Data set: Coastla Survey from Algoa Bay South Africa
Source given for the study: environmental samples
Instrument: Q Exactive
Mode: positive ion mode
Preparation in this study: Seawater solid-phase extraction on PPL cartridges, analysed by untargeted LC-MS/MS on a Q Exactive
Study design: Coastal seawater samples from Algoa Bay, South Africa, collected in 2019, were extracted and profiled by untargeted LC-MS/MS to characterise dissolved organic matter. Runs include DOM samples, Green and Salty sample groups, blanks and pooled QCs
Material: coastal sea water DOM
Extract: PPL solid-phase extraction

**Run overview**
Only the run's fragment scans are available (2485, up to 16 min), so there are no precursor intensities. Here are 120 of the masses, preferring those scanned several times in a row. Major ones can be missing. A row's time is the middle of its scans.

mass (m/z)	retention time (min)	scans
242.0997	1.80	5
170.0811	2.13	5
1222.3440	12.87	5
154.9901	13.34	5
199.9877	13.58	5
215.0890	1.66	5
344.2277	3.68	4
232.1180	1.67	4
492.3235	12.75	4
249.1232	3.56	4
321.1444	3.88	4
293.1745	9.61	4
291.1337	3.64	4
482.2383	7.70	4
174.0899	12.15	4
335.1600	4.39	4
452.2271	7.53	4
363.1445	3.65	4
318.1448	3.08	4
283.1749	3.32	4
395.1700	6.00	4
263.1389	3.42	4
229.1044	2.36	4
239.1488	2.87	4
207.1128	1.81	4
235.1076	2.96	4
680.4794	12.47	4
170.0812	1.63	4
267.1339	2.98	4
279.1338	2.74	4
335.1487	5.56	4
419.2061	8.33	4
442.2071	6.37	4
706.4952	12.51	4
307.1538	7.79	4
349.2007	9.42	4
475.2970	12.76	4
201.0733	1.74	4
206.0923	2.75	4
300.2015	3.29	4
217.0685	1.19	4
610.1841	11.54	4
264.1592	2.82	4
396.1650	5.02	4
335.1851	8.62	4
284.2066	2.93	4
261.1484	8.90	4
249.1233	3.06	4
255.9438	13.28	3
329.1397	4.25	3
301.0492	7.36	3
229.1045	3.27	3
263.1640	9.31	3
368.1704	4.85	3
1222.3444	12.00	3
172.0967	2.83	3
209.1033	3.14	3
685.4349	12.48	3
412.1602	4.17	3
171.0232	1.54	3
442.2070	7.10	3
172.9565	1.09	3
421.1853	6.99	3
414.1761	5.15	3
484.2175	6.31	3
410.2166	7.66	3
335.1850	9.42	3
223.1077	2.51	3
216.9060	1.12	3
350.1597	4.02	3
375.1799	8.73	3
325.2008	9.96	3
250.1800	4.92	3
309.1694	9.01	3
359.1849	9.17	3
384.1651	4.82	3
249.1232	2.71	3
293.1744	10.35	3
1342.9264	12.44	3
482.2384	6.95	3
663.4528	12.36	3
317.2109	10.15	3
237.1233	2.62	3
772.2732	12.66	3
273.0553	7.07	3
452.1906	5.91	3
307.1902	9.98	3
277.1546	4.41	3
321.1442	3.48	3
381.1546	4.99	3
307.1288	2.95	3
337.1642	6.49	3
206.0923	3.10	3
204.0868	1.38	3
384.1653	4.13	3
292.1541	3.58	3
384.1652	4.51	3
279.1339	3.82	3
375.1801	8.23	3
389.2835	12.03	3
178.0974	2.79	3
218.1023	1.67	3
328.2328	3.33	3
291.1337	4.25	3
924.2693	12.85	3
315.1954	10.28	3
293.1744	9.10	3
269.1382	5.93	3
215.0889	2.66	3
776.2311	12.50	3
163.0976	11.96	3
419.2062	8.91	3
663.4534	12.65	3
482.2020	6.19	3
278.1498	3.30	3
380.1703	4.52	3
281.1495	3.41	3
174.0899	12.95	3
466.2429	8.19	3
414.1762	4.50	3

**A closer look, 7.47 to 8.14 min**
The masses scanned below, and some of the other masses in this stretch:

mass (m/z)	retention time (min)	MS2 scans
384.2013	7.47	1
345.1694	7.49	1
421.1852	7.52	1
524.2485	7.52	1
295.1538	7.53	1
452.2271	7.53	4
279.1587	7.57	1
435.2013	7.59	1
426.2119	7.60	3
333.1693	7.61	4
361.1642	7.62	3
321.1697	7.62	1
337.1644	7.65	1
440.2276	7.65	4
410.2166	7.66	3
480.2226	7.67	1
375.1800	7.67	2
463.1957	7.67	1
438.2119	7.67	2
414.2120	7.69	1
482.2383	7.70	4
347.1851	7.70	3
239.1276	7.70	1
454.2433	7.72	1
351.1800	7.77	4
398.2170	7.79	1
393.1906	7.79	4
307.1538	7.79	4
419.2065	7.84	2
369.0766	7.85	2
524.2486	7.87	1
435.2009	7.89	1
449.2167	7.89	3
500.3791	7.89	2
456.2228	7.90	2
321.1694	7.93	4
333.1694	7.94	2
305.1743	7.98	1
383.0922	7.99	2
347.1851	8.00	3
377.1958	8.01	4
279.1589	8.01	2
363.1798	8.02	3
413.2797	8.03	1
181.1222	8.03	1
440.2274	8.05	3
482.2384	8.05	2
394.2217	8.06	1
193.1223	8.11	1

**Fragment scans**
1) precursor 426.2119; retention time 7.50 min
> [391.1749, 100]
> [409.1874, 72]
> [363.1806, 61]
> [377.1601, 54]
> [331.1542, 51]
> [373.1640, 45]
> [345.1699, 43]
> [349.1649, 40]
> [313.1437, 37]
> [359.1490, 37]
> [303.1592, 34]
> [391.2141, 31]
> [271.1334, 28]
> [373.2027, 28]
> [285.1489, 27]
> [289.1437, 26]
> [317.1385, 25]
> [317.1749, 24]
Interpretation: C21H32NO8+; most likely C21H28O8 as [M+NH4]+. No structure assigned. Estimated probability 0.97.
Annotated peaks:
- 285.1489 C18H21O3+
- 289.1437 C17H21O4+ (C4H11NO4 lost)
- 303.1592 C18H23O4+ (C3H9NO4 lost)
- 313.1437 C19H21O4+
- 317.1385 C18H21O5+
- 317.1749 C19H25O4+ (C2H7NO4 lost)
- 331.1542 C19H23O5+
- 345.1699 C20H25O5+
- 349.1649 C19H25O6+ (C2H7NO2 lost)
- 359.1490 C20H23O6+
- 363.1806 C20H27O6+ (CH5NO2 lost)
- 373.1640 C21H25O6+ (2 H2O + NH3 lost)
- 377.1601 C20H25O7+
- 391.1749 C21H27O7+ (H2O + NH3 lost)
- 409.1874 C21H29O8+ (NH3 lost)

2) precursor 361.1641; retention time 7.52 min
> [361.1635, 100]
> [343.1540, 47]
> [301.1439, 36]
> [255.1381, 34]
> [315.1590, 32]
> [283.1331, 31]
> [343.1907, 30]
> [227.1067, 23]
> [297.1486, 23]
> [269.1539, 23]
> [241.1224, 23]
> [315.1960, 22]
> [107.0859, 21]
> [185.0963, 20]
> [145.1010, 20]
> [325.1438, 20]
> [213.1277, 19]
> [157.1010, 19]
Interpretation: The ion is C20H25O6+. Estimated probability 1.00.
Annotated peaks:
- 107.0859 C8H11+
- 157.1010 C12H13+
- 185.0963 C13H13O+ (C7H12O5 lost)
- 213.1277 C15H17O+ (C5H8O5 lost)
- 227.1067 C15H15O2+ (C5H10O4 lost)
- 241.1224 C16H17O2+ (C4H8O4 lost)
- 255.1381 C17H19O2+ (C3H6O4 lost)
- 269.1539 C18H21O2+ (C2H4O4 lost)
- 283.1331 C18H19O3+ (C2H6O3 lost)
- 297.1486 C19H21O3+ (CH2O2 + H2O lost)
- 301.1439 C18H21O4+ (C2H4O2 lost)
- 315.1590 C19H23O4+ (CH2O2 lost)
- 325.1438 C20H21O4+ (2 H2O lost)
- 343.1540 C20H23O5+ (H2O lost)
- 361.1635 C20H25O6+ (precursor)

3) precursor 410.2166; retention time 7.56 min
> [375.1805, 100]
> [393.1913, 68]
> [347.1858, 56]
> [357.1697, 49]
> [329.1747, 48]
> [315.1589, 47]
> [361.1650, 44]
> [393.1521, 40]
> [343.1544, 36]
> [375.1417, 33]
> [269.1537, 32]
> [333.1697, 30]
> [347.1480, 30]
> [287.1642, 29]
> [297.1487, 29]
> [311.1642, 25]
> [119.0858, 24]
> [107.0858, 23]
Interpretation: C21H32NO7+; most likely C21H28O7 as [M+NH4]+. No structure assigned. Estimated probability 0.97.
Annotated peaks:
- 107.0858 C8H11+
- 119.0858 C9H11+
- 269.1537 C18H21O2+
- 287.1642 C18H23O3+ (C3H9NO4 lost)
- 297.1487 C19H21O3+
- 311.1642 C20H23O3+
- 315.1589 C19H23O4+
- 329.1747 C20H25O4+
- 333.1697 C19H25O5+ (C2H7NO2 lost)
- 343.1544 C20H23O5+
- 347.1858 C20H27O5+ (CH5NO2 lost)
- 357.1697 C21H25O5+ (2 H2O + NH3 lost)
- 361.1650 C20H25O6+
- 375.1805 C21H27O6+ (H2O + NH3 lost)
- 393.1913 C21H29O7+ (NH3 lost)

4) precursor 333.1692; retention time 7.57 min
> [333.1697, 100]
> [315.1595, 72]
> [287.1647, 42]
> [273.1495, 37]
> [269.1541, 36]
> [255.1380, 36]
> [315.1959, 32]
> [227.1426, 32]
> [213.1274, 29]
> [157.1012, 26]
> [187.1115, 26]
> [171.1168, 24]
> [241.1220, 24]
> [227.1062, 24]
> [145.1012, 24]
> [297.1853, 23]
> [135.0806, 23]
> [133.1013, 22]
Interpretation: The ion is C19H25O5+. Estimated probability 1.00.
Annotated peaks:
- 157.1012 C12H13+ (C7H12O5 lost)
- 171.1168 C13H15+ (C6H10O5 lost)
- 187.1115 C13H15O+ (C6H10O4 lost)
- 213.1274 C15H17O+ (C4H8O4 lost)
- 227.1062 C15H15O2+ (C4H10O3 lost)
- 227.1426 C16H19O+ (C3H6O4 lost)
- 241.1220 C16H17O2+ (C3H8O3 lost)
- 255.1380 C17H19O2+ (C2H6O3 lost)
- 269.1541 C18H21O2+ (CH2O2 + H2O lost)
- 273.1495 C17H21O3+ (C2H4O2 lost)
- 287.1647 C18H23O3+ (CH2O2 lost)
- 315.1595 C19H23O4+ (H2O lost)
- 333.1697 C19H25O5+ (precursor)

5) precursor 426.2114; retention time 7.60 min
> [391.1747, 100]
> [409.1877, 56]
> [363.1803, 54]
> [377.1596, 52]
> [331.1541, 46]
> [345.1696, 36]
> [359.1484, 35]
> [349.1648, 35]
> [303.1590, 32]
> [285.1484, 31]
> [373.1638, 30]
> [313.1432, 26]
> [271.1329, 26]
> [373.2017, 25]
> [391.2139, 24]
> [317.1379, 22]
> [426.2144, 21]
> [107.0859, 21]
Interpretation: C21H32NO8+; most likely C21H28O8 as [M+NH4]+. No structure assigned. Estimated probability 0.96.
Annotated peaks:
- 107.0859 C8H11+
- 285.1484 C18H21O3+
- 303.1590 C18H23O4+ (C3H9NO4 lost)
- 313.1432 C19H21O4+
- 317.1379 C18H21O5+
- 331.1541 C19H23O5+
- 345.1696 C20H25O5+
- 349.1648 C19H25O6+ (C2H7NO2 lost)
- 359.1484 C20H23O6+
- 363.1803 C20H27O6+ (CH5NO2 lost)
- 373.1638 C21H25O6+ (2 H2O + NH3 lost)
- 377.1596 C20H25O7+
- 391.1747 C21H27O7+ (H2O + NH3 lost)
- 426.2144 C21H32NO8+ (precursor)

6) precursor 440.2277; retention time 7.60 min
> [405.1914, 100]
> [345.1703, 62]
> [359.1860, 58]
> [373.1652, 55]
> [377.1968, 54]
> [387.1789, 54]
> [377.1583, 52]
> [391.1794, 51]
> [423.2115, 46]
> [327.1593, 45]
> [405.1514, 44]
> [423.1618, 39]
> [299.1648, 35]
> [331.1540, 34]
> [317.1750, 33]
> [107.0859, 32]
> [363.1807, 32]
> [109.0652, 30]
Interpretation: The ion is C22H34NO8+. Estimated probability 1.00.
Annotated peaks:
- 107.0859 C8H11+
- 109.0652 C7H9O+
- 299.1648 C19H23O3+
- 317.1750 C19H25O4+ (C3H9NO4 lost)
- 327.1593 C20H23O4+
- 331.1540 C19H23O5+
- 345.1703 C20H25O5+
- 359.1860 C21H27O5+
- 363.1807 C20H27O6+ (C2H7NO2 lost)
- 373.1652 C21H25O6+
- 377.1968 C21H29O6+ (CH5NO2 lost)
- 405.1914 C22H29O7+ (H2O + NH3 lost)

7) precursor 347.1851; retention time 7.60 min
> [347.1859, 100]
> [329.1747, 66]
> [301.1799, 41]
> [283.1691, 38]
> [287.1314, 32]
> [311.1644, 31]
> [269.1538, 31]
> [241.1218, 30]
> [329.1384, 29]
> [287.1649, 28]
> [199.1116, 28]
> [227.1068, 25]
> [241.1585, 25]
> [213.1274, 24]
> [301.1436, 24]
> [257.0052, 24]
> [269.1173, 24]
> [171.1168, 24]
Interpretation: The ion is C20H27O5+. Estimated probability 1.00.
Annotated peaks:
- 171.1168 C13H15+ (C7H12O5 lost)
- 199.1116 C14H15O+ (C6H12O4 lost)
- 213.1274 C15H17O+ (C5H10O4 lost)
- 227.1068 C15H15O2+ (C5H12O3 lost)
- 241.1218 C16H17O2+ (C4H10O3 lost)
- 241.1585 C17H21O+ (C3H6O4 lost)
- 269.1173 C17H17O3+
- 269.1538 C18H21O2+ (C2H6O3 lost)
- 283.1691 C19H23O2+ (CH2O2 + H2O lost)
- 287.1649 C18H23O3+ (C2H4O2 lost)
- 301.1436 C18H21O4+ (C2H6O lost)
- 301.1799 C19H25O3+ (CH2O2 lost)
- 311.1644 C20H23O3+ (2 H2O lost)
- 329.1747 C20H25O4+ (H2O lost)
- 347.1859 C20H27O5+ (precursor)

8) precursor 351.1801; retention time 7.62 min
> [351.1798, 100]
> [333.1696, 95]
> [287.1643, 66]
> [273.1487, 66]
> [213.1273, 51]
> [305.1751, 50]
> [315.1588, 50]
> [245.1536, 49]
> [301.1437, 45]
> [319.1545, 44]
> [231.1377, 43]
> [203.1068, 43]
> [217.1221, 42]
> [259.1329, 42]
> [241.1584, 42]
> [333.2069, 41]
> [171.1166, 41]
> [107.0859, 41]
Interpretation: The ion is C19H27O6+. Estimated probability 0.99.
Annotated peaks:
- 107.0859 C8H11+
- 171.1166 C13H15+ (C6H12O6 lost)
- 203.1068 C13H15O2+ (C6H12O4 lost)
- 213.1273 C15H17O+ (C4H10O5 lost)
- 217.1221 C14H17O2+ (C5H10O4 lost)
- 231.1377 C15H19O2+ (C4H8O4 lost)
- 241.1584 C17H21O+ (C2H6O5 lost)
- 245.1536 C16H21O2+ (C3H6O4 lost)
- 259.1329 C16H19O3+ (C3H8O3 lost)
- 273.1487 C17H21O3+ (C2H6O3 lost)
- 287.1643 C18H23O3+ (CH2O2 + H2O lost)
- 301.1437 C18H21O4+
- 305.1751 C18H25O4+ (CH2O2 lost)
- 315.1588 C19H23O4+ (2 H2O lost)
- 319.1545 C18H23O5+ (CH4O lost)
- 333.1696 C19H25O5+ (H2O lost)
- 351.1798 C19H27O6+ (precursor)

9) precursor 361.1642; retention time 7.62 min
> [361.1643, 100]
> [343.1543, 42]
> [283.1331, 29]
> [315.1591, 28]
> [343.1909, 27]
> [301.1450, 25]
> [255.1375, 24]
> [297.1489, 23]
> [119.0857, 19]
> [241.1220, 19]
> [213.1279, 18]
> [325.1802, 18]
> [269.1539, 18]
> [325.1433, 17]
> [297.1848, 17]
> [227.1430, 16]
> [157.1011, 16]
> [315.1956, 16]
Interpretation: The ion is C20H25O6+. Estimated probability 1.00.
Annotated peaks:
- 119.0857 C9H11+
- 157.1011 C12H13+
- 213.1279 C15H17O+ (C5H8O5 lost)
- 227.1430 C16H19O+ (C4H6O5 lost)
- 241.1220 C16H17O2+ (C4H8O4 lost)
- 255.1375 C17H19O2+ (C3H6O4 lost)
- 269.1539 C18H21O2+ (C2H4O4 lost)
- 283.1331 C18H19O3+ (C2H6O3 lost)
- 297.1489 C19H21O3+ (CH2O2 + H2O lost)
- 315.1591 C19H23O4+ (CH2O2 lost)
- 325.1433 C20H21O4+ (2 H2O lost)
- 343.1543 C20H23O5+ (H2O lost)
- 361.1643 C20H25O6+ (precursor)

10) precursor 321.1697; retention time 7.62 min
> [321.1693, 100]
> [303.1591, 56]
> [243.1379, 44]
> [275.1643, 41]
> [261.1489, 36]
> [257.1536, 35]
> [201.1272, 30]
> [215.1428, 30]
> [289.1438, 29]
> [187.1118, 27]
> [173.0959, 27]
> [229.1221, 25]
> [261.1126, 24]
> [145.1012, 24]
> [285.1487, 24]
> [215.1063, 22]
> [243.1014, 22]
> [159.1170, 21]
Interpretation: C18H25O5+; most likely C18H24O5 as [M+H]+. No structure assigned. Estimated probability 0.87.
Annotated peaks:
- 187.1118 C13H15O+ (C5H10O4 lost)
- 201.1272 C14H17O+ (C4H8O4 lost)
- 215.1063 C14H15O2+ (C4H10O3 lost)
- 215.1428 C15H19O+ (C3H6O4 lost)
- 229.1221 C15H17O2+ (C3H8O3 lost)
- 243.1014 C15H15O3+
- 243.1379 C16H19O2+ (C2H6O3 lost)
- 257.1536 C17H21O2+ (CH2O2 + H2O lost)
- 261.1126 C15H17O4+ (C3H8O lost)
- 261.1489 C16H21O3+ (C2H4O2 lost)
- 275.1643 C17H23O3+ (CH2O2 lost)
- 285.1487 C18H21O3+ (2 H2O lost)
- 289.1438 C17H21O4+ (CH4O lost)
- 303.1591 C18H23O4+ (H2O lost)
- 321.1693 C18H25O5+ (precursor)

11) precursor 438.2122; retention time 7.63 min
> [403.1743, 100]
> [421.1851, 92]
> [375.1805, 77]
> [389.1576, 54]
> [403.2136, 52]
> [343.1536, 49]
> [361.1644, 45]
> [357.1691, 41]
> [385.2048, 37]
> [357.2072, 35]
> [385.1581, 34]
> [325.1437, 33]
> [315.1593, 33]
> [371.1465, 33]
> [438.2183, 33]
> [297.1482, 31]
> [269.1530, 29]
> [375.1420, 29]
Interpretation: C22H32NO8+; most likely C22H28O8 as [M+NH4]+. No structure assigned. Estimated probability 0.94.
Annotated peaks:
- 269.1530 C18H21O2+ (C4H11NO6 lost)
- 297.1482 C19H21O3+
- 315.1593 C19H23O4+ (C3H9NO4 lost)
- 325.1437 C20H21O4+
- 343.1536 C20H23O5+
- 357.1691 C21H25O5+
- 361.1644 C20H25O6+ (C2H7NO2 lost)
- 375.1805 C21H27O6+ (CH5NO2 lost)
- 403.1743 C22H27O7+ (H2O + NH3 lost)
- 421.1851 C22H29O8+ (NH3 lost)

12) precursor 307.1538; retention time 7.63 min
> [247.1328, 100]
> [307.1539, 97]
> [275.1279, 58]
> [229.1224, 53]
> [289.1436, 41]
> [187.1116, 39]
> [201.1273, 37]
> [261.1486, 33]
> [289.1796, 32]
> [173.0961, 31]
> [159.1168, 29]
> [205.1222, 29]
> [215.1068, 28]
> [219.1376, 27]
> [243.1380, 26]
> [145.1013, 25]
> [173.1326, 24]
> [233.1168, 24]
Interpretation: The ion is C17H23O5+. Estimated probability 1.00.
Annotated peaks:
- 173.1326 C13H17+ (C4H6O5 lost)
- 187.1116 C13H15O+ (C4H8O4 lost)
- 201.1273 C14H17O+ (C3H6O4 lost)
- 205.1222 C13H17O2+ (C4H6O3 lost)
- 215.1068 C14H15O2+ (C3H8O3 lost)
- 219.1376 C14H19O2+ (C3H4O3 lost)
- 229.1224 C15H17O2+ (C2H6O3 lost)
- 233.1168 C14H17O3+ (C3H6O2 lost)
- 243.1380 C16H19O2+ (CH2O2 + H2O lost)
- 247.1328 C15H19O3+ (C2H4O2 lost)
- 261.1486 C16H21O3+ (CH2O2 lost)
- 275.1279 C16H19O4+ (CH4O lost)
- 289.1436 C17H21O4+ (H2O lost)
- 307.1539 C17H23O5+ (precursor)

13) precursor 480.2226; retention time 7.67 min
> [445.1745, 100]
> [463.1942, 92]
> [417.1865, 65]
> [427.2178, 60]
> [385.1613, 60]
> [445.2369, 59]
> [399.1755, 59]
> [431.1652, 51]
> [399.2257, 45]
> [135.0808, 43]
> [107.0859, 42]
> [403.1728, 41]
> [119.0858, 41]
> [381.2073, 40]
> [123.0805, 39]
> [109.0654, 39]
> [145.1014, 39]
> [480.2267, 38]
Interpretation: C24H34NO9+; most likely C24H30O9 as [M+NH4]+. No structure assigned. Estimated probability 0.93.
Annotated peaks:
- 107.0859 C8H11+
- 109.0654 C7H9O+
- 119.0858 C9H11+
- 480.2267 C24H34NO9+ (precursor)

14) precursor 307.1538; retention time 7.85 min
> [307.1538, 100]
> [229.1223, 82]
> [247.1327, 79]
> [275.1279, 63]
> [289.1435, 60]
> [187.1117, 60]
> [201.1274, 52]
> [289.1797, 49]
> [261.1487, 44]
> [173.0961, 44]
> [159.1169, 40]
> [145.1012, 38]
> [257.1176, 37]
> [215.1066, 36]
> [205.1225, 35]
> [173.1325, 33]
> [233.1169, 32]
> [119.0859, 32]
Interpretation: The ion is C17H23O5+. Estimated probability 1.00.
Annotated peaks:
- 119.0859 C9H11+ (C8H12O5 lost)
- 173.1325 C13H17+ (C4H6O5 lost)
- 187.1117 C13H15O+ (C4H8O4 lost)
- 201.1274 C14H17O+ (C3H6O4 lost)
- 205.1225 C13H17O2+ (C4H6O3 lost)
- 215.1066 C14H15O2+ (C3H8O3 lost)
- 229.1223 C15H17O2+ (C2H6O3 lost)
- 233.1169 C14H17O3+ (C3H6O2 lost)
- 247.1327 C15H19O3+ (C2H4O2 lost)
- 257.1176 C16H17O3+
- 261.1487 C16H21O3+ (CH2O2 lost)
- 275.1279 C16H19O4+ (CH4O lost)
- 289.1435 C17H21O4+ (H2O lost)
- 307.1538 C17H23O5+ (precursor)

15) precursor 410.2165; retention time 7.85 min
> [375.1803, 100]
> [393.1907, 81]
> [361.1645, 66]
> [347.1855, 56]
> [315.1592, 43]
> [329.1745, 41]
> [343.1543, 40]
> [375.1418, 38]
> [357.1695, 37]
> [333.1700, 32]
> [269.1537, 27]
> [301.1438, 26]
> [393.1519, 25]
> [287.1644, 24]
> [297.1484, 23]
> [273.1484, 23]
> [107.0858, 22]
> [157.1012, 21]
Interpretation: C21H32NO7+; most likely C21H28O7 as [M+NH4]+. No structure assigned. Estimated probability 0.95.
Annotated peaks:
- 107.0858 C8H11+
- 157.1012 C12H13+
- 269.1537 C18H21O2+
- 273.1484 C17H21O3+ (C4H11NO4 lost)
- 287.1644 C18H23O3+ (C3H9NO4 lost)
- 297.1484 C19H21O3+
- 301.1438 C18H21O4+
- 315.1592 C19H23O4+
- 329.1745 C20H25O4+
- 333.1700 C19H25O5+ (C2H7NO2 lost)
- 343.1543 C20H23O5+
- 347.1855 C20H27O5+ (CH5NO2 lost)
- 357.1695 C21H25O5+ (2 H2O + NH3 lost)
- 361.1645 C20H25O6+
- 375.1803 C21H27O6+ (H2O + NH3 lost)
- 393.1907 C21H29O7+ (NH3 lost)

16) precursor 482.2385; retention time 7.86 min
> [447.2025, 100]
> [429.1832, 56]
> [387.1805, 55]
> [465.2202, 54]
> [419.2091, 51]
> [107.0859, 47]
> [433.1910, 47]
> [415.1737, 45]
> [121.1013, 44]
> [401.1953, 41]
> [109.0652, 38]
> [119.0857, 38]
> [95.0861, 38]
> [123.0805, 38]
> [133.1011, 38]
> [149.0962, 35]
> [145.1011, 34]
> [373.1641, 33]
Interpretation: C24H36NO9+; most likely C24H32O9 as [M+NH4]+. No structure assigned. Estimated probability 0.97.
Annotated peaks:
- 95.0861 C7H11+
- 107.0859 C8H11+
- 109.0652 C7H9O+
- 119.0857 C9H11+
- 149.0962 C10H13O+
- 373.1641 C21H25O6+
- 387.1805 C22H27O6+
- 401.1953 C23H29O6+
- 447.2025 C24H31O8+ (H2O + NH3 lost)

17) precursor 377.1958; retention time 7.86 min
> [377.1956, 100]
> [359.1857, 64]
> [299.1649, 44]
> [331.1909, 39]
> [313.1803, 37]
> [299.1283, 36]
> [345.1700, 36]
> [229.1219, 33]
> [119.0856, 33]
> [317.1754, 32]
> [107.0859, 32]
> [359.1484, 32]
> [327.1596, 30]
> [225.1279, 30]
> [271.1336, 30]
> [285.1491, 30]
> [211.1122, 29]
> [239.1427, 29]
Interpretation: The ion is C21H29O6+. Estimated probability 1.00.
Annotated peaks:
- 107.0859 C8H11+
- 119.0856 C9H11+
- 211.1122 C15H15O+ (C6H14O5 lost)
- 225.1279 C16H17O+ (C5H12O5 lost)
- 229.1219 C15H17O2+ (C6H12O4 lost)
- 239.1427 C17H19O+ (C4H10O5 lost)
- 271.1336 C17H19O3+ (C4H10O3 lost)
- 285.1491 C18H21O3+ (C3H8O3 lost)
- 299.1283 C18H19O4+
- 299.1649 C19H23O3+ (C2H6O3 lost)
- 313.1803 C20H25O3+ (CH2O2 + H2O lost)
- 317.1754 C19H25O4+ (C2H4O2 lost)
- 327.1596 C20H23O4+
- 331.1909 C20H27O4+ (CH2O2 lost)
- 345.1700 C20H25O5+ (CH4O lost)
- 359.1857 C21H27O5+ (H2O lost)
- 377.1956 C21H29O6+ (precursor)

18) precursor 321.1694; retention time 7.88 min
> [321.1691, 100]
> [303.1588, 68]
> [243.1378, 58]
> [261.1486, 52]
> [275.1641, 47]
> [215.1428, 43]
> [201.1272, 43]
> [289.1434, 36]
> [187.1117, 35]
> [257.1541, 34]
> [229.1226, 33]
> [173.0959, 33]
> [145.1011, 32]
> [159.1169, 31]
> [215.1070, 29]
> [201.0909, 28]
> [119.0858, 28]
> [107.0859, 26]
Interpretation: C18H25O5+; most likely C18H24O5 as [M+H]+. No structure assigned. Estimated probability 0.87.
Annotated peaks:
- 107.0859 C8H11+
- 119.0858 C9H11+
- 187.1117 C13H15O+ (C5H10O4 lost)
- 201.0909 C13H13O2+ (C5H12O3 lost)
- 201.1272 C14H17O+ (C4H8O4 lost)
- 215.1070 C14H15O2+ (C4H10O3 lost)
- 215.1428 C15H19O+ (C3H6O4 lost)
- 229.1226 C15H17O2+ (C3H8O3 lost)
- 243.1378 C16H19O2+ (C2H6O3 lost)
- 257.1541 C17H21O2+ (CH2O2 + H2O lost)
- 261.1486 C16H21O3+ (C2H4O2 lost)
- 275.1641 C17H23O3+ (CH2O2 lost)
- 289.1434 C17H21O4+ (CH4O lost)
- 303.1588 C18H23O4+ (H2O lost)
- 321.1691 C18H25O5+ (precursor)

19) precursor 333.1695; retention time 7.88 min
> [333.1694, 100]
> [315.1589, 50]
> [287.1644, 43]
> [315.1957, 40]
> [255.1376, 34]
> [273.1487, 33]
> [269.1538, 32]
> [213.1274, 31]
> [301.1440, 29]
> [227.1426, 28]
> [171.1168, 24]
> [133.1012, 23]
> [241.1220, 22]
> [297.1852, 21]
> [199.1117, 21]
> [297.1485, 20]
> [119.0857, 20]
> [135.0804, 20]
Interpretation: The ion is C19H25O5+. Estimated probability 1.00.
Annotated peaks:
- 119.0857 C9H11+
- 171.1168 C13H15+ (C6H10O5 lost)
- 199.1117 C14H15O+ (C5H10O4 lost)
- 213.1274 C15H17O+ (C4H8O4 lost)
- 227.1426 C16H19O+ (C3H6O4 lost)
- 241.1220 C16H17O2+ (C3H8O3 lost)
- 255.1376 C17H19O2+ (C2H6O3 lost)
- 269.1538 C18H21O2+ (CH2O2 + H2O lost)
- 273.1487 C17H21O3+ (C2H4O2 lost)
- 287.1644 C18H23O3+ (CH2O2 lost)
- 297.1485 C19H21O3+ (2 H2O lost)
- 301.1440 C18H21O4+ (CH4O lost)
- 315.1589 C19H23O4+ (H2O lost)
- 333.1694 C19H25O5+ (precursor)

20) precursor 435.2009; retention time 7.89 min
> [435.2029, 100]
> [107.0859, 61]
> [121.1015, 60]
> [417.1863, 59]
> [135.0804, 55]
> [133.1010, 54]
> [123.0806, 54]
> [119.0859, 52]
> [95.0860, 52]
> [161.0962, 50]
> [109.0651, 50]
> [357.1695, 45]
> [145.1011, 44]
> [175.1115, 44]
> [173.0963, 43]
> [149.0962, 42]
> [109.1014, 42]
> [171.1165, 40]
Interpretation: The ion is C23H31O8+. Estimated probability 0.99.
Annotated peaks:
- 95.0860 C7H11+
- 107.0859 C8H11+
- 109.0651 C7H9O+
- 109.1014 C8H13+
- 119.0859 C9H11+
- 149.0962 C10H13O+
- 171.1165 C13H15+
- 175.1115 C12H15O+
- 357.1695 C21H25O5+ (C2H6O3 lost)
- 435.2029 C23H31O8+ (precursor)

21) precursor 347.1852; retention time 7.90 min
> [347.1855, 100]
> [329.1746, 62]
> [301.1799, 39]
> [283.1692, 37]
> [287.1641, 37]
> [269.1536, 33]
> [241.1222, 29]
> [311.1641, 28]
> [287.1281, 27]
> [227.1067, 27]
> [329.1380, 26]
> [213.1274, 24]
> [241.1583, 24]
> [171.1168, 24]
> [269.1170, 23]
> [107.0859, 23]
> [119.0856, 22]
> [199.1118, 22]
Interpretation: The ion is C20H27O5+. Estimated probability 1.00.
Annotated peaks:
- 107.0859 C8H11+
- 119.0856 C9H11+
- 171.1168 C13H15+ (C7H12O5 lost)
- 199.1118 C14H15O+ (C6H12O4 lost)
- 213.1274 C15H17O+ (C5H10O4 lost)
- 227.1067 C15H15O2+ (C5H12O3 lost)
- 241.1222 C16H17O2+ (C4H10O3 lost)
- 241.1583 C17H21O+ (C3H6O4 lost)
- 269.1170 C17H17O3+
- 269.1536 C18H21O2+ (C2H6O3 lost)
- 283.1692 C19H23O2+ (CH2O2 + H2O lost)
- 287.1281 C17H19O4+ (C3H8O lost)
- 287.1641 C18H23O3+ (C2H4O2 lost)
- 301.1799 C19H25O3+ (CH2O2 lost)
- 311.1641 C20H23O3+ (2 H2O lost)
- 329.1746 C20H25O4+ (H2O lost)
- 347.1855 C20H27O5+ (precursor)

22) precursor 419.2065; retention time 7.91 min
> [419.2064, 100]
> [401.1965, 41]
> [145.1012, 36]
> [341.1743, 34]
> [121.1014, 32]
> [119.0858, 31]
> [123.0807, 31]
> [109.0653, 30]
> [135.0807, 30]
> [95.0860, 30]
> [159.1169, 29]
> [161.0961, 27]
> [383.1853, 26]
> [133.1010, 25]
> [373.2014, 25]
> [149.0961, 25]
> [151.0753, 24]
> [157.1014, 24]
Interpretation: The ion is C23H31O7+. Estimated probability 1.00.
Annotated peaks:
- 95.0860 C7H11+
- 109.0653 C7H9O+
- 119.0858 C9H11+
- 149.0961 C10H13O+
- 151.0753 C9H11O2+
- 157.1014 C12H13+
- 341.1743 C21H25O4+ (C2H6O3 lost)
- 373.2014 C22H29O5+ (CH2O2 lost)
- 383.1853 C23H27O5+ (2 H2O lost)
- 401.1965 C23H29O6+ (H2O lost)
- 419.2064 C23H31O7+ (precursor)

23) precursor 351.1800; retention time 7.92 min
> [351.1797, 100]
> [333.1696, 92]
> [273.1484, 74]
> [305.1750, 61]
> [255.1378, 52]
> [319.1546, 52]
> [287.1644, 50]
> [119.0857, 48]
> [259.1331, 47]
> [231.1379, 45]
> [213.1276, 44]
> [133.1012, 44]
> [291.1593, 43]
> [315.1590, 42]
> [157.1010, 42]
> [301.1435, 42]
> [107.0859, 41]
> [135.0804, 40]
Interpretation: C19H27O6+; most likely C19H26O6 as [M+H]+. No structure assigned. Estimated probability 0.71.
Possible structures for C19H26O6 [M+H]+ (probability):
- Paecilomycine A, C=C1CC2OC(=O)C(C)C2C(C)(CC(=O)O)C1CCC(C)=CC(=O)O, p=0.30
- not listed, p=0.70
Annotated peaks:
- 107.0859 C8H11+
- 119.0857 C9H11+
- 157.1010 C12H13+ (C7H14O6 lost)
- 213.1276 C15H17O+ (C4H10O5 lost)
- 231.1379 C15H19O2+ (C4H8O4 lost)
- 255.1378 C17H19O2+
- 259.1331 C16H19O3+ (C3H8O3 lost)
- 273.1484 C17H21O3+ (C2H6O3 lost)
- 287.1644 C18H23O3+ (CH2O2 + H2O lost)
- 291.1593 C17H23O4+ (C2H4O2 lost)
- 301.1435 C18H21O4+
- 305.1750 C18H25O4+ (CH2O2 lost)
- 315.1590 C19H23O4+ (2 H2O lost)
- 319.1546 C18H23O5+ (CH4O lost)
- 333.1696 C19H25O5+ (H2O lost)
- 351.1797 C19H27O6+ (precursor)

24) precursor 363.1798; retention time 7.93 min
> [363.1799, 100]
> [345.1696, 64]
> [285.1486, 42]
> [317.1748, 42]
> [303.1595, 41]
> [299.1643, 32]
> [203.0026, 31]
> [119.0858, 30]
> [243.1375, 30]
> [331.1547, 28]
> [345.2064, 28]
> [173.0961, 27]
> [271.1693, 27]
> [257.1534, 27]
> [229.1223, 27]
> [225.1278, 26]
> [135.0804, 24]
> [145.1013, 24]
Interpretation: The ion is C20H27O6+. Estimated probability 1.00.
Annotated peaks:
- 119.0858 C9H11+
- 225.1278 C16H17O+ (C4H10O5 lost)
- 229.1223 C15H17O2+ (C5H10O4 lost)
- 243.1375 C16H19O2+ (C4H8O4 lost)
- 257.1534 C17H21O2+ (C3H6O4 lost)
- 271.1693 C18H23O2+ (C2H4O4 lost)
- 285.1486 C18H21O3+ (C2H6O3 lost)
- 299.1643 C19H23O3+ (CH2O2 + H2O lost)
- 303.1595 C18H23O4+ (C2H4O2 lost)
- 317.1748 C19H25O4+ (CH2O2 lost)
- 331.1547 C19H23O5+ (CH4O lost)
- 345.1696 C20H25O5+ (H2O lost)
- 363.1799 C20H27O6+ (precursor)

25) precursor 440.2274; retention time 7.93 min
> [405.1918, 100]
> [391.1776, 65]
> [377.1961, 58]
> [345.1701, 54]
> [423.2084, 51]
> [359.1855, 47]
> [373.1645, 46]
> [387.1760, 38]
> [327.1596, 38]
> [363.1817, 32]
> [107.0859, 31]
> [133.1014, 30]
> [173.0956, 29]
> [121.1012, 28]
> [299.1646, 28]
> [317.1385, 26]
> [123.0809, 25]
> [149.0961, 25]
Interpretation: The ion is C22H34NO8+. Estimated probability 1.00.
Annotated peaks:
- 107.0859 C8H11+
- 149.0961 C10H13O+
- 299.1646 C19H23O3+
- 327.1596 C20H23O4+
- 345.1701 C20H25O5+
- 359.1855 C21H27O5+
- 363.1817 C20H27O6+ (C2H7NO2 lost)
- 373.1645 C21H25O6+
- 377.1961 C21H29O6+ (CH5NO2 lost)
- 405.1918 C22H29O7+ (H2O + NH3 lost)

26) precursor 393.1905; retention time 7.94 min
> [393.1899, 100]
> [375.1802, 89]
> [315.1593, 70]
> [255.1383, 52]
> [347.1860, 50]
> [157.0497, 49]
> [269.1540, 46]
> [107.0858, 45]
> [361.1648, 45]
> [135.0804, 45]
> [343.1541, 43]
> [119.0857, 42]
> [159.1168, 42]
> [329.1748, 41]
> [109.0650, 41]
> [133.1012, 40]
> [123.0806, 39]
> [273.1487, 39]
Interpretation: The ion is C21H29O7+. Estimated probability 1.00.
Annotated peaks:
- 107.0858 C8H11+
- 109.0650 C7H9O+
- 119.0857 C9H11+
- 157.0497 C7H9O4+
- 255.1383 C17H19O2+ (C4H10O5 lost)
- 269.1540 C18H21O2+ (C3H8O5 lost)
- 273.1487 C17H21O3+ (C4H8O4 lost)
- 315.1593 C19H23O4+ (C2H6O3 lost)
- 329.1748 C20H25O4+ (CH2O2 + H2O lost)
- 343.1541 C20H23O5+
- 347.1860 C20H27O5+ (CH2O2 lost)
- 361.1648 C20H25O6+ (CH4O lost)
- 375.1802 C21H27O6+ (H2O lost)
- 393.1899 C21H29O7+ (precursor)

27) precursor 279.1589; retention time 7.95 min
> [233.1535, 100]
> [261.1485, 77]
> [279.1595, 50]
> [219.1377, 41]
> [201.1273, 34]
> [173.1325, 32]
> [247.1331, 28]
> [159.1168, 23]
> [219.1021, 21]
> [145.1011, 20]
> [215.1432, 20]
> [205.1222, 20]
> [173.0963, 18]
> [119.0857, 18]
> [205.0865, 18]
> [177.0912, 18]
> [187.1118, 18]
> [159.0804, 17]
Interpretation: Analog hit: Psilostachyin B | C=C1C(=O)OC2C1CCC(C)=C1CCC(=O)OC12C | [M+H]+ | delta +16.0313 | +CH4. So [M+H]+ of C16H22O4. The scaffold is a hypothesis.
Annotated peaks:
- 119.0857 C9H11+ (C7H12O4 lost)
- 173.1325 C13H17+ (C3H6O4 lost)
- 177.0912 C11H13O2+ (C5H10O2 lost)
- 201.1273 C14H17O+ (C2H6O3 lost)
- 205.1222 C13H17O2+ (C3H6O2 lost)
- 215.1432 C15H19O+ (CH2O2 + H2O lost)
- 219.1021 C13H15O3+ (C3H8O lost)
- 219.1377 C14H19O2+ (C2H4O2 lost)
- 233.1535 C15H21O2+ (CH2O2 lost)
- 247.1331 C15H19O3+ (CH4O lost)
- 261.1485 C16H21O3+ (H2O lost)
- 279.1595 C16H23O4+ (precursor)

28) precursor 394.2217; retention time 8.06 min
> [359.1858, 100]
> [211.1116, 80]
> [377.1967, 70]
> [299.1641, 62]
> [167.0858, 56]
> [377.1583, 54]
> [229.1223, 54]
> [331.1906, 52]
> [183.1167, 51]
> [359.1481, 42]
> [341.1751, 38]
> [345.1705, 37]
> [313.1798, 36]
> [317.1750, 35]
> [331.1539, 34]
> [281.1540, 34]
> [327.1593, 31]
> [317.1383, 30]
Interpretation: C21H32NO6+; most likely C21H28O6 as [M+NH4]+. No structure assigned. Estimated probability 0.99.
Annotated peaks:
- 167.0858 C13H11+
- 183.1167 C14H15+
- 211.1116 C15H15O+
- 229.1223 C15H17O2+ (C6H15NO4 lost)
- 281.1540 C19H21O2+
- 299.1641 C19H23O3+
- 313.1798 C20H25O3+
- 317.1383 C18H21O5+
- 317.1750 C19H25O4+ (C2H7NO2 lost)
- 327.1593 C20H23O4+
- 331.1539 C19H23O5+
- 331.1906 C20H27O4+ (CH5NO2 lost)
- 341.1751 C21H25O4+ (2 H2O + NH3 lost)
- 345.1705 C20H25O5+
- 359.1858 C21H27O5+ (H2O + NH3 lost)
- 377.1967 C21H29O6+ (NH3 lost)

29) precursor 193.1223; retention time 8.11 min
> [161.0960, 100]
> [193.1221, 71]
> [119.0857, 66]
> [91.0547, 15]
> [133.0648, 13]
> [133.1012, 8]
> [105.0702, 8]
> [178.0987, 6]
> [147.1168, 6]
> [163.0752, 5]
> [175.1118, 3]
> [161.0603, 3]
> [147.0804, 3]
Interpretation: The ion is C12H17O2+. Estimated probability 1.00.
Possible structures for C12H16O2 [M+H]+ (probability):
- 1-[4-(2-methoxypropan-2-yl)phenyl]ethanone, COC(C)(C)c1ccc(C(C)=O)cc1, p=0.32
- not listed, p=0.68
Annotated peaks:
- 91.0547 C7H7+ (C5H10O2 lost)
- 105.0702 C8H9+ (C4H8O2 lost)
- 119.0857 C9H11+ (C3H6O2 lost)
- 133.0648 C9H9O+ (C3H8O lost)
- 147.1168 C11H15+ (CH2O2 lost)
- 163.0752 C10H11O2+ (C2H6 lost)
- 193.1221 C12H17O2+ (precursor)

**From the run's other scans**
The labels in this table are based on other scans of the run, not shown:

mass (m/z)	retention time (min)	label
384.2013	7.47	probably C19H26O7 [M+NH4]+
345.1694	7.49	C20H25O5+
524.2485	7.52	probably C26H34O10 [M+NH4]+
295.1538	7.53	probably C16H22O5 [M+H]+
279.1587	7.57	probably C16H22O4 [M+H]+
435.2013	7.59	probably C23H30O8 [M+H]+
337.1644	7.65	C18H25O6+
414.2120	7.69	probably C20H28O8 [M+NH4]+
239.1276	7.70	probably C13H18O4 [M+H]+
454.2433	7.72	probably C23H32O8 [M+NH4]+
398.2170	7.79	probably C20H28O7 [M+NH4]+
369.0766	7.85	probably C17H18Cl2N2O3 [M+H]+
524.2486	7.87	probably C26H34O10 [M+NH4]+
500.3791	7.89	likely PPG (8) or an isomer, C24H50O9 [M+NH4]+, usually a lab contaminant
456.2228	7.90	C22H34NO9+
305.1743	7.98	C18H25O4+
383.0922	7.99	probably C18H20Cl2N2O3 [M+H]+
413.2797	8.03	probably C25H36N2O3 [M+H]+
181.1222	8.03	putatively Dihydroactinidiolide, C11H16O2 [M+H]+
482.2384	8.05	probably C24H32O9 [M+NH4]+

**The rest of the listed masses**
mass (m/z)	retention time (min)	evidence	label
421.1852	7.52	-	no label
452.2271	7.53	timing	probably [M+NH4]+ of the molecule that gives 435.2013 (C23H30O8)
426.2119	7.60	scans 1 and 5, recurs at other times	probably C21H28O8 [M+NH4]+ (perhaps background, or a peak's tail)
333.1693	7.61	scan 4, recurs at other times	C19H25O5+ (perhaps background, or a peak's tail)
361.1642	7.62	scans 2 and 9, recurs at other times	C20H25O6+ (perhaps background, or a peak's tail)
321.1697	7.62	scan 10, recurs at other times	probably C18H24O5 [M+H]+ (perhaps background, or a peak's tail)
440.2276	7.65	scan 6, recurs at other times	C22H34NO8+ (perhaps background, or a peak's tail)
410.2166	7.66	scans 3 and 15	probably C21H28O7 [M+NH4]+
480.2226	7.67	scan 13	probably C24H30O9 [M+NH4]+
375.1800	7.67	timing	probably [M+H-H2O]+ of the molecule that gives 410.2166 (C21H28O7)
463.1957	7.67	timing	probably [M+H]+ of the molecule that gives 480.2226 (C24H30O9)
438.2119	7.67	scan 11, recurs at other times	probably C22H28O8 [M+NH4]+ (perhaps background, or a peak's tail)
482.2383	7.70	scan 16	probably C24H32O9 [M+NH4]+
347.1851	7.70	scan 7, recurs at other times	C20H27O5+ (perhaps background, or a peak's tail)
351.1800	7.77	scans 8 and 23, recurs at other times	probably C19H26O6 [M+H]+ (perhaps background, or a peak's tail)
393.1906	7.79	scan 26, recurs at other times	C21H29O7+ (perhaps background, or a peak's tail)
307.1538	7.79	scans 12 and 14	C17H23O5+
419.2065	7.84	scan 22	C23H31O7+
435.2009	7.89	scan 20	C23H31O8+
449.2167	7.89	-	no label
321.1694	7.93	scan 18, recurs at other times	probably C18H24O5 [M+H]+ (perhaps background, or a peak's tail)
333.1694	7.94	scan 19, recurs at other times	C19H25O5+ (perhaps background, or a peak's tail)
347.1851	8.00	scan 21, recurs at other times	C20H27O5+ (perhaps background, or a peak's tail)
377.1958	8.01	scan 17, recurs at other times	C21H29O6+ (perhaps background, or a peak's tail)
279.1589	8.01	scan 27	probably C16H22O4 [M+H]+
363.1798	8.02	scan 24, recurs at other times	C20H27O6+ (perhaps background, or a peak's tail)
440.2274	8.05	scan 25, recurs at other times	C22H34NO8+ (perhaps background, or a peak's tail)
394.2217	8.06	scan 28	probably C21H28O6 [M+NH4]+
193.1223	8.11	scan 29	C12H17O2+

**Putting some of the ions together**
- At 7.59 min, 2 masses probably come from one molecule, C23H30O8: 435.2013 [M+H]+ and 452.2271 [M+NH4]+.
- At 7.66 min, 2 masses probably come from one molecule, C21H28O7: 410.2166 [M+NH4]+ and 375.1800 [M+H-H2O]+.
- At 7.67 min, 2 masses probably come from one molecule, C24H30O9: 480.2226 [M+NH4]+ and 463.1957 [M+H]+.